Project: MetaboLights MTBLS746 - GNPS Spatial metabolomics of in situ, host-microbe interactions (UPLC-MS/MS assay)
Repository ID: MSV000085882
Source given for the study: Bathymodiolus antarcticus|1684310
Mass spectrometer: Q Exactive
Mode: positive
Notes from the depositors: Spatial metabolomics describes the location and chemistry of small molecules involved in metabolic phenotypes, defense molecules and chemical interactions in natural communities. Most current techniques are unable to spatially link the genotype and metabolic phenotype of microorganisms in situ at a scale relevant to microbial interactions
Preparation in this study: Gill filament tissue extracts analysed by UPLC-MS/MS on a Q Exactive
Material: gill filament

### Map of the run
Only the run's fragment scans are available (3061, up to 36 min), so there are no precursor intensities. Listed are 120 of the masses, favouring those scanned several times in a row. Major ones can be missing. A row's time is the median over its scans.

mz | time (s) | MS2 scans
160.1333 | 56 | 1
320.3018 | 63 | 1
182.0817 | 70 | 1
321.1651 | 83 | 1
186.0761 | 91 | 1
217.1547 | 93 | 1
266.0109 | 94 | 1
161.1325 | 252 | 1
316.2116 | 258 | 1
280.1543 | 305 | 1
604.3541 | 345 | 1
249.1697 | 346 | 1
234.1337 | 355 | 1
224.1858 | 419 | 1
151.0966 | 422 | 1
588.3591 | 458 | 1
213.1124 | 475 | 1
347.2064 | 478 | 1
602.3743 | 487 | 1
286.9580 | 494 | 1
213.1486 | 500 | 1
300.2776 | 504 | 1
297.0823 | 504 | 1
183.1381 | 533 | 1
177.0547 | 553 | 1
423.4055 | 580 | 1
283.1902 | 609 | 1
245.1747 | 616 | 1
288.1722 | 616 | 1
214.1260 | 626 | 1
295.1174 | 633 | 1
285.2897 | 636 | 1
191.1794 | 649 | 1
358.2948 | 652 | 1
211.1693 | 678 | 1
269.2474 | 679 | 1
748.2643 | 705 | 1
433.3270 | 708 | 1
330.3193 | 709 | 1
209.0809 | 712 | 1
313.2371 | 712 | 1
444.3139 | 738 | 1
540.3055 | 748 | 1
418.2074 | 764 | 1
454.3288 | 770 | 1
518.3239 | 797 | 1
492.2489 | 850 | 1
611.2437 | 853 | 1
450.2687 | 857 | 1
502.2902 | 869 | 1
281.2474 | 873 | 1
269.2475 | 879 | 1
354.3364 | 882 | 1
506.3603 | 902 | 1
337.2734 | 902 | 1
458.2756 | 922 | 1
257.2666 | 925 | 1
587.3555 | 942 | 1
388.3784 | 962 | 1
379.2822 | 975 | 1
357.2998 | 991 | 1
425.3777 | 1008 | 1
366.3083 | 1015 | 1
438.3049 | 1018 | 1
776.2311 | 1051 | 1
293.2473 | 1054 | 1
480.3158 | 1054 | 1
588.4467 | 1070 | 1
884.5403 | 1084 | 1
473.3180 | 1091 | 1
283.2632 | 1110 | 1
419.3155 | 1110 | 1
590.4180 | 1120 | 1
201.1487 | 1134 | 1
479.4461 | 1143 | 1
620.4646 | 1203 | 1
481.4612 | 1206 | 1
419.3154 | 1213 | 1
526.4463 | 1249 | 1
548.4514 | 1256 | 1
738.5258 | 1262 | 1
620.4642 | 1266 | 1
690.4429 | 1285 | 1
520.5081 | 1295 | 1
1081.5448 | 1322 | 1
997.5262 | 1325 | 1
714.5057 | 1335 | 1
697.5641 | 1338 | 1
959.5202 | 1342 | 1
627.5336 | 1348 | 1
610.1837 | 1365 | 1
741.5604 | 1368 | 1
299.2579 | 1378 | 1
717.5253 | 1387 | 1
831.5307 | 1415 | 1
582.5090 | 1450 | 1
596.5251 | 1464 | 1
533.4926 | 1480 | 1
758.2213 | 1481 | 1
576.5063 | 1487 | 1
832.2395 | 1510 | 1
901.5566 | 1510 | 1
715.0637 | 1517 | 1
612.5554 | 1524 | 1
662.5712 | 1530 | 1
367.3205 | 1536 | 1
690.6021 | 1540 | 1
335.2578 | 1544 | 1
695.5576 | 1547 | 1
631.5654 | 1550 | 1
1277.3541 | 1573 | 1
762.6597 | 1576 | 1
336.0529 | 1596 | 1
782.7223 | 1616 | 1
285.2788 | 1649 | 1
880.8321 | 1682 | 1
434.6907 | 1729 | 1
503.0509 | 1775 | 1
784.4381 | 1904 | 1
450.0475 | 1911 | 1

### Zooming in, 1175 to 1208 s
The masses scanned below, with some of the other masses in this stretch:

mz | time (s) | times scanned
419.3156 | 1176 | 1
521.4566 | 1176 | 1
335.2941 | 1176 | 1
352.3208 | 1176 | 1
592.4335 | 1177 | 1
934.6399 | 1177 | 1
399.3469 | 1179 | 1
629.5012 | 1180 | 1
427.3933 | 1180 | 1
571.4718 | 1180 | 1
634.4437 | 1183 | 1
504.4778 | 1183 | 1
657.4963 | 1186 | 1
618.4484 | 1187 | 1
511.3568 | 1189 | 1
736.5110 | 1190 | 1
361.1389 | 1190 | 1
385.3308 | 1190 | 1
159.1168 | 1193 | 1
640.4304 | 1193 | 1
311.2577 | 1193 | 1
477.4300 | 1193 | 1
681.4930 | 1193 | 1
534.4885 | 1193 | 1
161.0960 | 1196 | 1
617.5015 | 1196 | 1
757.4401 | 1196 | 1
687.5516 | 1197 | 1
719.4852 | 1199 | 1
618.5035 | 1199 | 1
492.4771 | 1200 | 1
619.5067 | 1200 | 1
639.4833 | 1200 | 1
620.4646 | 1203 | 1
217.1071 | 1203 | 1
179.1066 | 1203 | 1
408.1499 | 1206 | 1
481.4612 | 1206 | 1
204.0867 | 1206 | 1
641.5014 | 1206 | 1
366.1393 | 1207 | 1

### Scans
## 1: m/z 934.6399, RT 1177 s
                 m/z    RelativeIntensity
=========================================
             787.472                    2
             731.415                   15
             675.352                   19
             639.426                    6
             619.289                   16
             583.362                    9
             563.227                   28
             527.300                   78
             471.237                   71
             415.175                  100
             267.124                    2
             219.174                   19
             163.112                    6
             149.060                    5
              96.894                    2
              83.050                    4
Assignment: Tentatively CC(C)(C)c1cc(CCC(=O)OCC(CO)(COC(=O)CCc2cc(C(C)(C)C)c(O)c(C(C)(C)C)c2)COC(=O)CCc2cc(C(C)(C)C)c(O)c(C(C)(C)C)c2)cc(C(C)(C)C)c1O (C56H84O10, [M+NH4]+). Estimated probability 0.70.
Assigned peaks:
  m/z 639.426 C39H59O7+
  m/z 527.300 C31H43O7+
  m/z 471.237 C27H35O7+
  m/z 415.175 C23H27O7+
  m/z 219.174 C15H23O+
  m/z 163.112 C11H15O+
  m/z 149.060 C9H9O2+
  m/z 83.050 C5H7O+
Possible structures for C56H84O10 [M+NH4]+ (probability):
  CC(C)(C)c1cc(CCC(=O)OCC(CO)(COC(=O)CCc2cc(C(C)(C)C)c(O)c(C(C)(C)C)c2)COC(=O)CCc2cc(C(C)(C)C)c(O)c(C(C)(C)C)c2)cc(C(C)(C)C)c1O: 0.70
  something else: 0.30

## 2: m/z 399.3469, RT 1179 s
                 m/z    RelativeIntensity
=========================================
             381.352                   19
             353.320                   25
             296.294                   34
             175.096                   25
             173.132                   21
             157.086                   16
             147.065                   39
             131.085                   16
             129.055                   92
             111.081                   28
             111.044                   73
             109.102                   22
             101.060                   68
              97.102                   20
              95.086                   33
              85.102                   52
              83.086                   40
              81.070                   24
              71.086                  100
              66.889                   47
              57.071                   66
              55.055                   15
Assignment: C24H47O4+; most likely C24H46O4 as [M+H]+. No structure assigned. Estimated probability 0.91.
Assigned peaks:
  m/z 175.096 C8H15O4+
  m/z 173.132 C13H17+
  m/z 157.086 C8H13O3+
  m/z 147.065 C6H11O4+
  m/z 131.085 C10H11+
  m/z 129.055 C6H9O3+
  m/z 111.081 C7H11O+
  m/z 111.044 C6H7O2+
  m/z 109.102 C8H13+
  m/z 101.060 C5H9O2+
  m/z 97.102 C7H13+
  m/z 95.086 C7H11+
  m/z 85.102 C6H13+
  m/z 83.086 C6H11+
  m/z 81.070 C6H9+
  m/z 71.086 C5H11+
  m/z 57.071 C4H9+
  m/z 55.055 C4H7+
Possible structures for C24H46O4 [M+H]+ (probability):
  bis(7-methyloctyl) hexanedioate, CC(C)CCCCCCOC(=O)CCCCC(=O)OCCCCCCC(C)C: 0.16
  dinonyl hexanedioate, CCCCCCCCCOC(=O)CCCCC(=O)OCCCCCCCCC: 0.03
  something else: 0.81

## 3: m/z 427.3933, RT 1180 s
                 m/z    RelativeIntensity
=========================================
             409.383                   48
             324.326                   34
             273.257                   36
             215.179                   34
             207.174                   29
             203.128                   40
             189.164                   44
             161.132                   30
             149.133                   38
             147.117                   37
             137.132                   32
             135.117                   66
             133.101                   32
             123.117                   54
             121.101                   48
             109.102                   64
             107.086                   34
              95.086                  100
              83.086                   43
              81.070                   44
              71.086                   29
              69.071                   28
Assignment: The ion is best explained as C30H51O+.
Assigned peaks:
  m/z 409.383 C30H49+ (H2O lost)
  m/z 215.179 C16H23+
  m/z 207.174 C14H23O+
  m/z 189.164 C14H21+
  m/z 161.132 C12H17+
  m/z 149.133 C11H17+
  m/z 147.117 C11H15+
  m/z 137.132 C10H17+
  m/z 135.117 C10H15+
  m/z 133.101 C10H13+
  m/z 123.117 C9H15+
  m/z 121.101 C9H13+
  m/z 109.102 C8H13+
  m/z 107.086 C8H11+
  m/z 95.086 C7H11+
  m/z 83.086 C6H11+
  m/z 81.070 C6H9+
  m/z 71.086 C5H11+
  m/z 69.071 C5H9+

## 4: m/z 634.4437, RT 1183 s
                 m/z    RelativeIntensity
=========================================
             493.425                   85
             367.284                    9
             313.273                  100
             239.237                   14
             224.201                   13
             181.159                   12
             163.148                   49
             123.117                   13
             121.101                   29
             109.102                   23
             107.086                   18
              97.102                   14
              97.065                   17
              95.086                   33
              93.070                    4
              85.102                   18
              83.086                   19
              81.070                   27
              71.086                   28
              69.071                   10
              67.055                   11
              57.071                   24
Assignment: Fragments are those of a phosphatidylethanolamine. Mass fits PE 28:1, C33H64NO8P, as [M+H]+.
Assigned peaks:
  m/z 493.425 C31H57O4+ (C2H8NO4P lost)
  m/z 239.237 C16H31O+
  m/z 224.201 C14H26NO+
  m/z 181.159 C12H21O+
  m/z 163.148 C12H19+
  m/z 123.117 C9H15+
  m/z 121.101 C9H13+
  m/z 109.102 C8H13+
  m/z 107.086 C8H11+
  m/z 97.102 C7H13+
  m/z 97.065 C6H9O+
  m/z 95.086 C7H11+
  m/z 85.102 C6H13+
  m/z 83.086 C6H11+
  m/z 81.070 C6H9+
  m/z 71.086 C5H11+
  m/z 69.071 C5H9+
  m/z 67.055 C5H7+
  m/z 57.071 C4H9+

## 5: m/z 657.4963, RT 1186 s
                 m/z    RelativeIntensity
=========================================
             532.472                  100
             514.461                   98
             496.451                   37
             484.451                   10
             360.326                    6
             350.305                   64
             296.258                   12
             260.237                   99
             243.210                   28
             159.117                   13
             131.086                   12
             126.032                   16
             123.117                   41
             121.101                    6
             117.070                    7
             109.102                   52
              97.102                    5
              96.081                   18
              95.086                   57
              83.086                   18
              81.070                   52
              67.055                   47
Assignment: Composition C36H70N2O6P+; not identified further. Estimated probability 0.91.
Assigned peaks:
  m/z 496.451 C34H58NO+
  m/z 260.237 C18H30N+
  m/z 159.117 C12H15+
  m/z 131.086 C10H11+
  m/z 126.032 C2H9NO3P+
  m/z 123.117 C9H15+
  m/z 121.101 C9H13+
  m/z 117.070 C9H9+
  m/z 109.102 C8H13+
  m/z 97.102 C7H13+
  m/z 96.081 C6H10N+
  m/z 95.086 C7H11+
  m/z 83.086 C6H11+
  m/z 81.070 C6H9+
  m/z 67.055 C5H7+

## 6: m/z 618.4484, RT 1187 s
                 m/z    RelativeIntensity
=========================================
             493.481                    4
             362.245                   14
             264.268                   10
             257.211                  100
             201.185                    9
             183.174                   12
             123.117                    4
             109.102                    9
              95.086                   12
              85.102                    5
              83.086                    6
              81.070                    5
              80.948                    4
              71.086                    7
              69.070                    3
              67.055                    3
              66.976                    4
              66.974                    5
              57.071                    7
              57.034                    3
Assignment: Tentatively the lipid PE O-28:2 (C33H64NO7P, [M+H]+). Estimated probability 0.53.
Assigned peaks:
  m/z 362.245 C18H37NO4P+
  m/z 264.268 C18H34N+
  m/z 257.211 C15H29O3+
  m/z 201.185 C12H25O2+
  m/z 183.174 C12H23O+
  m/z 123.117 C9H15+
  m/z 109.102 C8H13+
  m/z 95.086 C7H11+
  m/z 85.102 C6H13+
  m/z 83.086 C6H11+
  m/z 81.070 C6H9+
  m/z 71.086 C5H11+
  m/z 57.071 C4H9+

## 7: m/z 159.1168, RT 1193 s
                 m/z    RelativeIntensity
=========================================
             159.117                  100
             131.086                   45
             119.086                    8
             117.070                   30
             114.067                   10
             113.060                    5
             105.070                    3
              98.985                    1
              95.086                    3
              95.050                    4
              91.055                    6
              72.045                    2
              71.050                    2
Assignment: Composition C12H15+; not identified further. Estimated probability 0.97.
Assigned peaks:
  m/z 159.117 C12H15+ (precursor)
  m/z 131.086 C10H11+ (C2H4 lost)
  m/z 119.086 C9H11+ (C3H4 lost)
  m/z 117.070 C9H9+ (C3H6 lost)
  m/z 105.070 C8H9+ (C4H6 lost)
  m/z 95.086 C7H11+ (C5H4 lost)
  m/z 91.055 C7H7+ (C5H8 lost)

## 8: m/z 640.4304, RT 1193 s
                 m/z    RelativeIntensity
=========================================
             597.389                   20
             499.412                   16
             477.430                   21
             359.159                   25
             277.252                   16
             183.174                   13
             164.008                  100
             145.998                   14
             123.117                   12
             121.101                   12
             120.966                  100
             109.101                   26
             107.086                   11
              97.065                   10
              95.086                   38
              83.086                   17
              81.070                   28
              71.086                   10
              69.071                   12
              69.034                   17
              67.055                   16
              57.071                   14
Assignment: Composition C33H64NNaO7P+; not identified further. Estimated probability 0.98. Class: Glycerophospholipids.
Assigned peaks:
  m/z 499.412 C31H56NaO3+ (C2H8NO4P lost)
  m/z 277.252 C19H33O+
  m/z 183.174 C12H23O+
  m/z 164.008 C2H8NNaO4P+
  m/z 145.998 C2H6NNaO3P+
  m/z 123.117 C9H15+
  m/z 121.101 C9H13+
  m/z 109.101 C8H13+
  m/z 107.086 C8H11+
  m/z 97.065 C6H9O+
  m/z 95.086 C7H11+
  m/z 83.086 C6H11+
  m/z 81.070 C6H9+
  m/z 71.086 C5H11+
  m/z 69.071 C5H9+
  m/z 69.034 C4H5O+
  m/z 67.055 C5H7+
  m/z 57.071 C4H9+

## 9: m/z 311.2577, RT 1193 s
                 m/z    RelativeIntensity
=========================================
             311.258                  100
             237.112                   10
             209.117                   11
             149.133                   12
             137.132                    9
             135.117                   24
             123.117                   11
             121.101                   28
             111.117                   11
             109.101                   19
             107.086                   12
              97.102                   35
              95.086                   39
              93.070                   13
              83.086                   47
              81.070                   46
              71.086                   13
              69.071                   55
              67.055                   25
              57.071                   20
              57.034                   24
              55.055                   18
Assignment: Composition C19H35O3+; not identified further. Estimated probability 1.00. Class: Glycerolipids. Possibly formed in the source.
Assigned peaks:
  m/z 311.258 C19H35O3+ (precursor)
  m/z 149.133 C11H17+ (C8H18O3 lost)
  m/z 137.132 C10H17+ (C9H18O3 lost)
  m/z 135.117 C10H15+ (C9H20O3 lost)
  m/z 123.117 C9H15+ (C10H20O3 lost)
  m/z 121.101 C9H13+ (C10H22O3 lost)
  m/z 111.117 C8H15+
  m/z 109.101 C8H13+
  m/z 107.086 C8H11+
  m/z 97.102 C7H13+
  m/z 95.086 C7H11+
  m/z 93.070 C7H9+
  m/z 83.086 C6H11+
  m/z 81.070 C6H9+
  m/z 71.086 C5H11+
  m/z 69.071 C5H9+
  m/z 67.055 C5H7+
  m/z 57.071 C4H9+
  m/z 57.034 C3H5O+
  m/z 55.055 C4H7+

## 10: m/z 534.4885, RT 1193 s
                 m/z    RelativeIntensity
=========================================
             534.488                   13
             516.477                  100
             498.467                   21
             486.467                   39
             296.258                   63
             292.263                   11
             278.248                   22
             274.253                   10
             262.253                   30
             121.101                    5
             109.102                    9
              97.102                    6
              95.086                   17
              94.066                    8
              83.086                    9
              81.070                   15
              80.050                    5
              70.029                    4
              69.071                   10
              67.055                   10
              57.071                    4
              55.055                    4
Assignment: Likely the lipid Cer 34:3;O2 (C34H63NO3, [M+H]+). Estimated probability 0.74.
Assigned peaks:
  m/z 534.488 C34H64NO3+ (precursor)
  m/z 516.477 C34H62NO2+ (H2O lost)
  m/z 498.467 C34H60NO+ (2 H2O lost)
  m/z 486.467 C33H60NO+ (CH4O2 lost)
  m/z 262.253 C18H32N+
  m/z 121.101 C9H13+
  m/z 109.102 C8H13+
  m/z 97.102 C7H13+
  m/z 95.086 C7H11+
  m/z 94.066 C6H8N+
  m/z 83.086 C6H11+
  m/z 81.070 C6H9+
  m/z 80.050 C5H6N+
  m/z 69.071 C5H9+
  m/z 67.055 C5H7+

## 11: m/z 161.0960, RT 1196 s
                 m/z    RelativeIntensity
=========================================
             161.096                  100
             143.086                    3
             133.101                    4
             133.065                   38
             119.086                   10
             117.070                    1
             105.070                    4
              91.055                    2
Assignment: Composition C11H13O+; not identified further. Estimated probability 1.00.
Assigned peaks:
  m/z 161.096 C11H13O+ (precursor)
  m/z 143.086 C11H11+ (H2O lost)
  m/z 133.101 C10H13+ (CO lost)
  m/z 133.065 C9H9O+ (C2H4 lost)
  m/z 119.086 C9H11+ (C2H2O lost)
  m/z 105.070 C8H9+ (C3H4O lost)
  m/z 91.055 C7H7+ (C4H6O lost)

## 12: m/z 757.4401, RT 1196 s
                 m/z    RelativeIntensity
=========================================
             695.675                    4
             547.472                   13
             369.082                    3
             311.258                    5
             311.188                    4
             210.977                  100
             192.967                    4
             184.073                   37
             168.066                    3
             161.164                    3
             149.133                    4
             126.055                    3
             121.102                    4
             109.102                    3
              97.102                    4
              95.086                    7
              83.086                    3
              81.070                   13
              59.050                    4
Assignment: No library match. No confident formula. By mass alone: 95.086 C7H11+, 81.070 C6H9+.

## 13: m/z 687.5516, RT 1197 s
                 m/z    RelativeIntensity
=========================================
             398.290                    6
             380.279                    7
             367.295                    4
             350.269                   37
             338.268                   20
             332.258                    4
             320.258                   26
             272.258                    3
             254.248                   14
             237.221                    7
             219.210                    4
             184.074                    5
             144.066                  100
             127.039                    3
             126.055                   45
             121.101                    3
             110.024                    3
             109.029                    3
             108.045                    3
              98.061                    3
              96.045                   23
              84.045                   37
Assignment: C38H75N2O8+; most likely C38H74N2O8 as [M+H]+. No structure assigned. Estimated probability 0.82.
Assigned peaks:
  m/z 398.290 C22H40NO5+
  m/z 254.248 C16H32NO+
  m/z 237.221 C16H29O+
  m/z 219.210 C16H27+
  m/z 144.066 C6H10NO3+
  m/z 126.055 C6H8NO2+
  m/z 96.045 C5H6NO+
  m/z 84.045 C4H6NO+
Possible structures for C38H74N2O8 [M+H]+ (probability):
  CC(C)CCCCCCCCCCC(O)CC(=O)NC1C(O)OC(CO)C(O)C1NC(=O)CC(O)CCCCCCCCCCC(C)C (in silico): 0.06
  CCCCCCCCCCCCCC(O)CC(=O)NC1C(O)OC(CO)C(O)C1NC(=O)CC(O)CCCCCCCCCCCCC (in silico): 0.05
  something else: 0.89

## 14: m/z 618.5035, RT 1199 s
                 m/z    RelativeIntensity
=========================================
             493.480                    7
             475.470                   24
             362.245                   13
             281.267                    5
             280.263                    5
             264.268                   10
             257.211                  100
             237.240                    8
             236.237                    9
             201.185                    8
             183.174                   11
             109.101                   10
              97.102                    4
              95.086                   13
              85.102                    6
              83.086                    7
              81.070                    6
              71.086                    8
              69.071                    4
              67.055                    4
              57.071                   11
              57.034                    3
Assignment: Ion formula probably C34H70N2O5P+. The selected precursor is its M+1 isotope peak.

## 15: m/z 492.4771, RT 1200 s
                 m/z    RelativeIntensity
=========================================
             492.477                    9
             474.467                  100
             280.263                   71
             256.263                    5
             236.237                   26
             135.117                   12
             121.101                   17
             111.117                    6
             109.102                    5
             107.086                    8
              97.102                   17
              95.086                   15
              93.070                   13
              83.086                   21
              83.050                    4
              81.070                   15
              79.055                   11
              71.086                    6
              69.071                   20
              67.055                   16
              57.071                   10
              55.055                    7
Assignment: Composition C32H62NO2+; not identified further. Estimated probability 0.93.
Assigned peaks:
  m/z 492.477 C32H62NO2+ (precursor)
  m/z 474.467 C32H60NO+ (H2O lost)
  m/z 280.263 C18H34NO+
  m/z 236.237 C16H30N+
  m/z 135.117 C10H15+
  m/z 121.101 C9H13+
  m/z 111.117 C8H15+
  m/z 109.102 C8H13+
  m/z 107.086 C8H11+
  m/z 97.102 C7H13+
  m/z 95.086 C7H11+
  m/z 93.070 C7H9+
  m/z 83.086 C6H11+
  m/z 81.070 C6H9+
  m/z 79.055 C6H7+
  m/z 71.086 C5H11+
  m/z 69.071 C5H9+
  m/z 67.055 C5H7+
  m/z 57.071 C4H9+
  m/z 55.055 C4H7+

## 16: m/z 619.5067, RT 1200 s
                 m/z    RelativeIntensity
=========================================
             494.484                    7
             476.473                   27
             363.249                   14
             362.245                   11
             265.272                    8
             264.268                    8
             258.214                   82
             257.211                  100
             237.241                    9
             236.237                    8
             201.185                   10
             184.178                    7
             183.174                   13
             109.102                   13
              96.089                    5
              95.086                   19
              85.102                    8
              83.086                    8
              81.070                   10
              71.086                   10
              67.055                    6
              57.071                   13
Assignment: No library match. No confident formula. By mass alone: 109.102 C8H13+, 95.086 C7H11+, 85.102 C6H13+, 83.086 C6H11+, 81.070 C6H9+, 71.086 C5H11+, 67.055 C5H7+.

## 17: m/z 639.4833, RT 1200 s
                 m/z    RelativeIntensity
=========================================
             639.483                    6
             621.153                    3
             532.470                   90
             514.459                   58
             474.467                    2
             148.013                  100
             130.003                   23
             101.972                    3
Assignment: C34H69N2NaO5P+; most likely C34H69N2O5P as [M+Na]+. No structure assigned. This ion alone may not settle the call. Estimated probability 0.79.
Assigned peaks:
  m/z 639.483 C34H69N2NaO5P+ (precursor)
  m/z 514.459 C32H61NNaO2+ (C2H8NO3P lost)
  m/z 148.013 C2H8NNaO3P+

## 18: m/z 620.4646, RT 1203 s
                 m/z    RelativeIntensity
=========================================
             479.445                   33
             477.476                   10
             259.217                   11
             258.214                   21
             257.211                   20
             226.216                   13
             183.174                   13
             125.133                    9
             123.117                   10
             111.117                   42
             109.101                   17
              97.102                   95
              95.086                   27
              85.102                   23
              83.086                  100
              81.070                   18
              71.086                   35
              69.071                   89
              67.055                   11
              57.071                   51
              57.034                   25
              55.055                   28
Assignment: Likely the lipid PE O-28:1 (C33H66NO7P, [M+H]+). Estimated probability 0.74.
Assigned peaks:
  m/z 226.216 C14H28NO+
  m/z 183.174 C12H23O+
  m/z 125.133 C9H17+
  m/z 123.117 C9H15+
  m/z 111.117 C8H15+
  m/z 109.101 C8H13+
  m/z 97.102 C7H13+
  m/z 95.086 C7H11+
  m/z 85.102 C6H13+
  m/z 83.086 C6H11+
  m/z 81.070 C6H9+
  m/z 71.086 C5H11+
  m/z 69.071 C5H9+
  m/z 67.055 C5H7+
  m/z 57.071 C4H9+
  m/z 57.034 C3H5O+
  m/z 55.055 C4H7+

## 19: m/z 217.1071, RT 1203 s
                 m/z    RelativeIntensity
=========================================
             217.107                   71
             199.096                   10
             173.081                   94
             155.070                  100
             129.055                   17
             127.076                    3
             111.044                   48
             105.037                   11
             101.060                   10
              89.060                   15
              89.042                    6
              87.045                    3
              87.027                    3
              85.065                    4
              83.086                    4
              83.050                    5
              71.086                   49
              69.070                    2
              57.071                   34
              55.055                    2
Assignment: Composition C10H17O5+; not identified further. Estimated probability 0.99.
Assigned peaks:
  m/z 217.107 C10H17O5+ (precursor)
  m/z 199.096 C10H15O4+ (H2O lost)
  m/z 173.081 C8H13O4+ (C2H4O lost)
  m/z 155.070 C8H11O3+ (C2H6O2 lost)
  m/z 129.055 C6H9O3+ (C4H8O2 lost)
  m/z 111.044 C6H7O2+ (C4H10O3 lost)
  m/z 101.060 C5H9O2+ (C5H8O3 lost)
  m/z 89.060 C4H9O2+ (C6H8O3 lost)
  m/z 83.086 C6H11+ (C4H6O5 lost)
  m/z 83.050 C5H7O+ (C5H10O4 lost)
  m/z 71.086 C5H11+ (C5H6O5 lost)
  m/z 57.071 C4H9+ (C6H8O5 lost)

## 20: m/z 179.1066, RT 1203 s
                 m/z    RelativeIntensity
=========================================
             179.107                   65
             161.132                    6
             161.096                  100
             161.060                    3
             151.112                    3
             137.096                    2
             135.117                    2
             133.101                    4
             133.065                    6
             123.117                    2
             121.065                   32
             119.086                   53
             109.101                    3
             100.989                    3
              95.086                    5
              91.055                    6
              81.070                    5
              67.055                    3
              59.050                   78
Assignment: Composition C11H15O2+; not identified further. Estimated probability 1.00. Class: Organooxygen compounds.
Assigned peaks:
  m/z 179.107 C11H15O2+ (precursor)
  m/z 161.096 C11H13O+ (H2O lost)
  m/z 133.101 C10H13+ (CH2O2 lost)
  m/z 133.065 C9H9O+ (C2H6O lost)
  m/z 121.065 C8H9O+ (C3H6O lost)
  m/z 119.086 C9H11+ (C2H4O2 lost)
  m/z 95.086 C7H11+ (C4H4O2 lost)
  m/z 91.055 C7H7+ (C4H8O2 lost)
  m/z 81.070 C6H9+ (C5H6O2 lost)
  m/z 59.050 C3H7O+ (C8H8O lost)

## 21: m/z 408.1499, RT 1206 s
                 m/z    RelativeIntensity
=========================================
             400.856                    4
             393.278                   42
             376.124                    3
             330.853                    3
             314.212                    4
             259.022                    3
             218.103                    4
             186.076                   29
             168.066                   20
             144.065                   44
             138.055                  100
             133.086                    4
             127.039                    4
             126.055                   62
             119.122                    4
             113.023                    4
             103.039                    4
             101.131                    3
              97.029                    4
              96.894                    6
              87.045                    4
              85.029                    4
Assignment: C16H26NO11+; most likely C16H25NO11 as [M+H]+. No structure assigned. Estimated probability 0.82. Class: Organooxygen compounds.
Assigned peaks:
  m/z 186.076 C8H12NO4+
  m/z 168.066 C8H10NO3+
  m/z 144.065 C6H10NO3+
  m/z 138.055 C7H8NO2+
  m/z 133.086 C6H13O3+
  m/z 127.039 C6H7O3+
  m/z 126.055 C6H8NO2+

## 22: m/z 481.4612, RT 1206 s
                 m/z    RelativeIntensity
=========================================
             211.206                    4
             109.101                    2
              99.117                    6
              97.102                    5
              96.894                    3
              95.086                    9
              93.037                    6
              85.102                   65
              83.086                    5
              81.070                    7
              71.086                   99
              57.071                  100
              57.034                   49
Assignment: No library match. No confident formula. By mass alone: 99.117 C7H15+, 97.102 C7H13+, 95.086 C7H11+, 85.102 C6H13+, 83.086 C6H11+, 81.070 C6H9+, 71.086 C5H11+.

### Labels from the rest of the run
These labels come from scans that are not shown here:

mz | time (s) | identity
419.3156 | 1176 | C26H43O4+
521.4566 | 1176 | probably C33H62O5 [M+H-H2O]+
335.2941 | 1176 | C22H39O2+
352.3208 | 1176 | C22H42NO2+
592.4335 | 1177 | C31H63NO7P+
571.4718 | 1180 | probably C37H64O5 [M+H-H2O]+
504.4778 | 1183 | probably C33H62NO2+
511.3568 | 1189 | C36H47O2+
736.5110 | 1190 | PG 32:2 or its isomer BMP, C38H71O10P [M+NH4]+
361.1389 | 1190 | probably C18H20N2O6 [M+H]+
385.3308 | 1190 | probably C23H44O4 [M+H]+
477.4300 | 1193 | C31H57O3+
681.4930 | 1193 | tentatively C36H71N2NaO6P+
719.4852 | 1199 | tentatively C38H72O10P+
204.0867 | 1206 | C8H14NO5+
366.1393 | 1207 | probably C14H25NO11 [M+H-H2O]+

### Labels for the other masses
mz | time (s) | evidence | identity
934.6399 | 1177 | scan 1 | tentatively CC(C)(C)c1cc(CCC(=O)OCC(CO)(COC(=O)CCc2cc(C(C)(C)C)c(O)c(C(C)(C)C)c2)COC(=O)CCc2cc(C(C)(C)C)c(O)c(C(C)(C)C)c2)cc(C(C)(C)C)c1O, C56H84O10 [M+NH4]+, usually a lab contaminant
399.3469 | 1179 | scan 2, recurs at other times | probably C24H46O4 [M+H]+ (perhaps background, or a peak's tail)
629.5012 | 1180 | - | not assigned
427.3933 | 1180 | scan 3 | C30H51O+
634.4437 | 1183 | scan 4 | PE 28:1, C33H64NO8P [M+H]+
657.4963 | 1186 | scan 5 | C36H70N2O6P+
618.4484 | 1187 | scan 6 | tentatively PE O-28:2, C33H64NO7P [M+H]+
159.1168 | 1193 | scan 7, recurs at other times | C12H15+ (perhaps background, or a peak's tail)
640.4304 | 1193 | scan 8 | C33H64NNaO7P+
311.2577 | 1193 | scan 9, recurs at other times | C19H35O3+ (perhaps background, or a peak's tail)
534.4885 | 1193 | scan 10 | likely Cer 34:3;O2, C34H63NO3 [M+H]+
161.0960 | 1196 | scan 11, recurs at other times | C11H13O+ (perhaps background, or a peak's tail)
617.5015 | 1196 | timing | probably [M+H]+ of the molecule that gives 639.4833 (C34H69N2O5P)
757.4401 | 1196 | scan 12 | not assigned
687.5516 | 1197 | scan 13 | probably C38H74N2O8 [M+H]+
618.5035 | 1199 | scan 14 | perhaps an isotope peak of C34H70N2O5P+
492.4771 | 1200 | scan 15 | C32H62NO2+
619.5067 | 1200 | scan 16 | not assigned
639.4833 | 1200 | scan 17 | probably C34H69N2O5P [M+Na]+
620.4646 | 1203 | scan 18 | likely PE O-28:1, C33H66NO7P [M+H]+
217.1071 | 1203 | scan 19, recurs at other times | C10H17O5+ (perhaps background, or a peak's tail)
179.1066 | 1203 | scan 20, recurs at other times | C11H15O2+ (perhaps background, or a peak's tail)
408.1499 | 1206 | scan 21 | probably C16H25NO11 [M+H]+
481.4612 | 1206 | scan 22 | not assigned
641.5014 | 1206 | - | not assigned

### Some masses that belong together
- At 1200 s, 2 masses probably come from one molecule, C34H69N2O5P: 639.4833 [M+Na]+ and 617.5015 [M+H]+.